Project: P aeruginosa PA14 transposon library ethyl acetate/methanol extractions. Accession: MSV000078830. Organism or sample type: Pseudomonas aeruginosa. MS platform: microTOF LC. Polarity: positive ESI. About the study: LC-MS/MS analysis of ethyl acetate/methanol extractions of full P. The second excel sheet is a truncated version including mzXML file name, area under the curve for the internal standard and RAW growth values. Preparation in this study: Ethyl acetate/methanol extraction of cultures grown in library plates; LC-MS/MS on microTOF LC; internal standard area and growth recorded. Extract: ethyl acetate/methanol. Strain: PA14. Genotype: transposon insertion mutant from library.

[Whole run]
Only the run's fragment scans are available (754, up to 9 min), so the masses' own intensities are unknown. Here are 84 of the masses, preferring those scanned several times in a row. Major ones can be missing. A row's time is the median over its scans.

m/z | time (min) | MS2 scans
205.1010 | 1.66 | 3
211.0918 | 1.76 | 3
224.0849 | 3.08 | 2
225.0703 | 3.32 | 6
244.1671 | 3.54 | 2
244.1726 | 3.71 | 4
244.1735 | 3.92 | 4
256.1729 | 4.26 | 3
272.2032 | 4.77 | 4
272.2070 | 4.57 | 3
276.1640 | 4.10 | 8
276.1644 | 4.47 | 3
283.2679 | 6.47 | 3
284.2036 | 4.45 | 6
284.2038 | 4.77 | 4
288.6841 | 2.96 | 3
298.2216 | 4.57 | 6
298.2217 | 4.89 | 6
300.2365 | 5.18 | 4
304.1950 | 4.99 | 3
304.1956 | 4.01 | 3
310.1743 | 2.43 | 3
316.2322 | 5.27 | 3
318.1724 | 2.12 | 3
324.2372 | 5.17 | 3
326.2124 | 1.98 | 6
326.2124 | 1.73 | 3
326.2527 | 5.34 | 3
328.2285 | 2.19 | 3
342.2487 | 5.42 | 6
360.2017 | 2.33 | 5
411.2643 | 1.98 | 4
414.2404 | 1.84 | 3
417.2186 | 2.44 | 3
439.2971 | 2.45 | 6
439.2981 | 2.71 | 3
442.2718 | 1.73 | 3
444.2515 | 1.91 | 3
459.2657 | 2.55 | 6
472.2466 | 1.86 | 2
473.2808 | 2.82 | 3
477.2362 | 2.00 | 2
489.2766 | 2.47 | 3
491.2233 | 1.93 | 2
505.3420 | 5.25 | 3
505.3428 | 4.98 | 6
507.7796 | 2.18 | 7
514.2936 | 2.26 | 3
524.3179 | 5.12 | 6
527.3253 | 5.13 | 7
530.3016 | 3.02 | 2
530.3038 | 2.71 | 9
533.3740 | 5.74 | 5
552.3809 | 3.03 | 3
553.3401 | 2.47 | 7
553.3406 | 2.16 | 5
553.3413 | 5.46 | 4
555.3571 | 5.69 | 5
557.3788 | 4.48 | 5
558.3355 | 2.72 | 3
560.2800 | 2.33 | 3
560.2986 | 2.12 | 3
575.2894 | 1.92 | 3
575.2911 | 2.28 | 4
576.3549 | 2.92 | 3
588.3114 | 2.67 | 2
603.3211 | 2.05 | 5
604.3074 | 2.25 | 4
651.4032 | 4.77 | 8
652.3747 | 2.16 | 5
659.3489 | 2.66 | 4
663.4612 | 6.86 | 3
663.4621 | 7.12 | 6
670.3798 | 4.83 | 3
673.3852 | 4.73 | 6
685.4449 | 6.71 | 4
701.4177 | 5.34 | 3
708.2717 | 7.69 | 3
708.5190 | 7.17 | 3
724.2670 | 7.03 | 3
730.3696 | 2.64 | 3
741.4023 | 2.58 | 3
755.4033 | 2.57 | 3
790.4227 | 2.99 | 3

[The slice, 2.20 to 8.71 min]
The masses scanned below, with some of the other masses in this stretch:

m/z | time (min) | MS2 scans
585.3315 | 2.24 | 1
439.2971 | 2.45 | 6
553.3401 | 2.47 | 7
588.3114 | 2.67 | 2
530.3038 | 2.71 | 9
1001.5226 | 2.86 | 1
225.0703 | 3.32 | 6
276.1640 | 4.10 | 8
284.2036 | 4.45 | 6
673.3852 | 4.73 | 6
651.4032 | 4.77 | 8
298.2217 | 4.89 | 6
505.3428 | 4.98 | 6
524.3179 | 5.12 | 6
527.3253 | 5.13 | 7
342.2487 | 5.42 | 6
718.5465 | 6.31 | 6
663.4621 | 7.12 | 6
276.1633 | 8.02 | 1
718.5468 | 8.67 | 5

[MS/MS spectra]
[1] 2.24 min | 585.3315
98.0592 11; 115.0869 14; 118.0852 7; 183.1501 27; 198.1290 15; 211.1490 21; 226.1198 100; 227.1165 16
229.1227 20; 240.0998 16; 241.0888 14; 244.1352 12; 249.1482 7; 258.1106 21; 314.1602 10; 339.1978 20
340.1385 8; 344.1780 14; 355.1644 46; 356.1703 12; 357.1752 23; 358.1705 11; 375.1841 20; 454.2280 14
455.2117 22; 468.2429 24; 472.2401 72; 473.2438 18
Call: C26H45N6O9+; most likely C26H44N6O9 as [M+H]+. No structure assigned. Confidence 0.96.
Annotated peaks: 98.0592 = C5H8NO+ | 115.0869 = C5H11N2O+ | 118.0852 = C5H12NO2+ | 183.1501 = C10H19N2O+ | 198.1290 = C14H16N+ | 226.1198 = C10H16N3O3+ | 244.1352 = C15H18NO2+ | 355.1644 = C15H23N4O6+ | 358.1705 = C14H24N5O6+ | 454.2280 = C20H32N5O7+ | 455.2117 = C20H31N4O8+ | 468.2429 = C21H34N5O7+
Structure candidates for C26H44N6O9 [M+H]+, most likely first: CC(C)CC(N)C(=O)N1CCCC1C(=O)NC(CCC(N)=O)C(=O)NC(CCC(=O)O)C(=O)NC(C(=O)O)C(C)C (in silico), p=11% | CCC(C)C(N)C(=O)N1CCCC1C(=O)NC(CCC(N)=O)C(=O)NC(CCC(=O)O)C(=O)NC(C(=O)O)C(C)C (in silico), p=6% | other, p=83%

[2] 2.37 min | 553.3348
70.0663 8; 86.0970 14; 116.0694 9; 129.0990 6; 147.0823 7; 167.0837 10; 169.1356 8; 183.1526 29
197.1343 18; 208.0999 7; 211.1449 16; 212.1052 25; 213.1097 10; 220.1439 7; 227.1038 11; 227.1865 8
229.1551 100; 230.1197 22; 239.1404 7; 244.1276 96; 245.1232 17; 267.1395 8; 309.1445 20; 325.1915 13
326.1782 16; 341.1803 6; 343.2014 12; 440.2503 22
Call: C26H45N6O7+; most likely C26H44N6O7 as [M+H]+. No structure assigned. Confidence 0.94. Class: Polypeptides.
Annotated peaks: 70.0663 = C4H8N+ | 86.0970 = C5H12N+ | 147.0823 = C10H11O+ | 167.0837 = C13H11+ | 211.1449 = C11H19N2O2+ | 220.1439 = C12H18N3O+ | 227.1865 = C11H23N4O+ | 229.1551 = C11H21N2O3+ | 230.1197 = C14H16NO2+ | 309.1445 = C15H21N2O5+

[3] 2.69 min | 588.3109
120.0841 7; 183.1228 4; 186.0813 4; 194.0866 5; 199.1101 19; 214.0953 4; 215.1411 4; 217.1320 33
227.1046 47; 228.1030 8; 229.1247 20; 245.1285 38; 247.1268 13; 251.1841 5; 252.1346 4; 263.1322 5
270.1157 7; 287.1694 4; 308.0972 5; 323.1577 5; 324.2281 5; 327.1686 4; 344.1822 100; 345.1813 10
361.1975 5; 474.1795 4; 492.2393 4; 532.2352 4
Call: C29H42N5O8+; most likely C29H41N5O8 as [M+H]+. No structure assigned. Confidence 0.91.
Annotated peaks: 228.1030 = C14H14NO2+ | 229.1247 = C15H17O2+ | 245.1285 = C14H17N2O2+ | 247.1268 = C10H19N2O5+ | 252.1346 = C12H18N3O3+ | 287.1694 = C12H23N4O4+ | 308.0972 = C12H14N5O5+ | 324.2281 = C17H30N3O3+ | 532.2352 = C25H34N5O8+ loss of C4H8
Structure candidates for C29H41N5O8 [M+H]+, most likely first: CC(C)C(NC(=O)C(CCC(=O)O)NC(=O)C1CCCN1C(=O)C(Cc1ccccc1)NC(=O)C1CCCN1)C(=O)O (in silico), p=8% | CC(C)C(NC(=O)C(CCC(=O)O)NC(=O)C1CCCN1C(=O)C1CCCN1C(=O)C(N)Cc1ccccc1)C(=O)O (in silico), p=3% | other, p=89%

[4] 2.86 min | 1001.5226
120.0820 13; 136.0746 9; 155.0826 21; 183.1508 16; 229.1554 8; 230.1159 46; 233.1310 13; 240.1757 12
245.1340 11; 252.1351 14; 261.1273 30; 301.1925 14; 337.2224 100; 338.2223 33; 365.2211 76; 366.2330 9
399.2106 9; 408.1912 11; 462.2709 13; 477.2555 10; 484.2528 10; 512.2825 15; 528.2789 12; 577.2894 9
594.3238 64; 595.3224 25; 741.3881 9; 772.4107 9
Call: C50H69N10O12+; most likely C50H68N10O12 as [M+H]+. No structure assigned. Confidence 0.96.
Annotated peaks: 120.0820 = C8H10N+ | 136.0746 = C8H10NO+ | 155.0826 = C7H11N2O2+ | 183.1508 = C10H19N2O+ | 229.1554 = C11H21N2O3+ | 252.1351 = C12H18N3O3+
Structure candidates for C50H68N10O12 [M+H]+, most likely first: CCC(C)C(NC(=O)C1CCCN1C(=O)CNC(=O)C1CCCN1C(=O)C(Cc1ccccc1)NC(=O)C1CCCN1C(=O)C(N)Cc1ccc(O)cc1)C(=O)N1CCCC1C(=O)NC(CC(N)=O)C(=O)O, p=48% | other, p=52%

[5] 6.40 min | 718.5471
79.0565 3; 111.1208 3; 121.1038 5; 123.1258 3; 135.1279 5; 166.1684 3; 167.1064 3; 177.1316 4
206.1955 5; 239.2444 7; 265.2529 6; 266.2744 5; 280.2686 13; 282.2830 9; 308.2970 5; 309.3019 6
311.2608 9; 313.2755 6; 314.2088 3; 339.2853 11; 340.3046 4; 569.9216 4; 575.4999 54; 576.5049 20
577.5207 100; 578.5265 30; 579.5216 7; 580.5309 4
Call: Ion formula C39H77NO8P+; adduct and structure open. Confidence 0.95. Class: Glycerophospholipids.
Annotated peaks: 265.2529 = C18H33O+ | 308.2970 = C20H38NO+ | 313.2755 = C19H37O3+ | 339.2853 = C21H39O3+ | 577.5207 = C37H69O4+

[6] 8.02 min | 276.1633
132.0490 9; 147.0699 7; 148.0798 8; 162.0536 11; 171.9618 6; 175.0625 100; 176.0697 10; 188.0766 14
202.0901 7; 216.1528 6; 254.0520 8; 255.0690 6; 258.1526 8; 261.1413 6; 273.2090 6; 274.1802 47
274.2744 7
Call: C16H22NO3+; most likely C16H21NO3 as [M+H]+. No structure assigned. Confidence 0.90. Class: Quinolines and derivatives.
Annotated peaks: 162.0536 = C9H8NO2+ | 176.0697 = C10H10NO2+
Structure candidates for C16H21NO3 [M+H]+, most likely first: 2-heptyl-1,3-dihydroxyquinolin-4-one, CCCCCCCc1c(O)c(=O)c2ccccc2n1O, p=10% | 3-hydroxy-2-(7-hydroxyheptyl)-1H-quinolin-4-one, OCCCCCCCc1nc2ccccc2c(O)c1O (in silico), p=9% | O=c1cc(CCCCCCCO)[nH]c2c(O)cccc12 (in silico), p=3% | other, p=78%

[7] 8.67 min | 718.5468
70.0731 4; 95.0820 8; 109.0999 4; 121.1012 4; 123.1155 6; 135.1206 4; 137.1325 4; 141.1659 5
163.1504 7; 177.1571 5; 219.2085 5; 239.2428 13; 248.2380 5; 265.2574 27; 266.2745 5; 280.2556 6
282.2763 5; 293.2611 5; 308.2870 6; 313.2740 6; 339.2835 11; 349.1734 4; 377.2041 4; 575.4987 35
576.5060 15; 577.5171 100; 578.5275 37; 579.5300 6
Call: Ion formula C39H77NO8P+; adduct and structure open. Confidence 0.95. Class: Glycerophospholipids.
Annotated peaks: 109.0999 = C8H13+ | 121.1012 = C9H13+ | 123.1155 = C9H15+ | 137.1325 = C10H17+ | 219.2085 = C16H27+ | 248.2380 = C17H30N+ | 282.2763 = C18H36NO+ | 313.2740 = C19H37O3+ | 576.5060 = C33H71NO4P+ | 577.5171 = C37H69O4+ | 578.5275 = C33H73NO4P+

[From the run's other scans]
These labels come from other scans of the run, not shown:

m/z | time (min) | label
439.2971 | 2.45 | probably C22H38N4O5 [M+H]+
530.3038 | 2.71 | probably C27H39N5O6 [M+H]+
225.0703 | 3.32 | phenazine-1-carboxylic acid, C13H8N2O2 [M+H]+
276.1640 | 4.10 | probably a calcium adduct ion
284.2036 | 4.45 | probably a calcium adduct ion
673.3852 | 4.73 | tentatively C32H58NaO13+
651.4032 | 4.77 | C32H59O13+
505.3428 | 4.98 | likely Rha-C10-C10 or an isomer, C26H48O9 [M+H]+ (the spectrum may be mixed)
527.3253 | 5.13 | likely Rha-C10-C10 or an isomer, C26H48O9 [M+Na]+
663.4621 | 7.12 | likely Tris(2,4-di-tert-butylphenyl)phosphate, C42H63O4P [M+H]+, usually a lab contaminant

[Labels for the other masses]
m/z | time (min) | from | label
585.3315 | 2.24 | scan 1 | probably C26H44N6O9 [M+H]+
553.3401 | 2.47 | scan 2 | probably C26H44N6O7 [M+H]+
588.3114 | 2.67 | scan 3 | probably C29H41N5O8 [M+H]+
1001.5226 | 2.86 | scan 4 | probably C50H68N10O12 [M+H]+
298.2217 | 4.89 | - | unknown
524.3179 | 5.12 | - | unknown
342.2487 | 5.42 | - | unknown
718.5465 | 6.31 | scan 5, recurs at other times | C39H77NO8P+ (perhaps background, or a peak's tail)
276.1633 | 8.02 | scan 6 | probably C16H21NO3 [M+H]+
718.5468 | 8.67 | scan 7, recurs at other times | C39H77NO8P+ (perhaps background, or a peak's tail)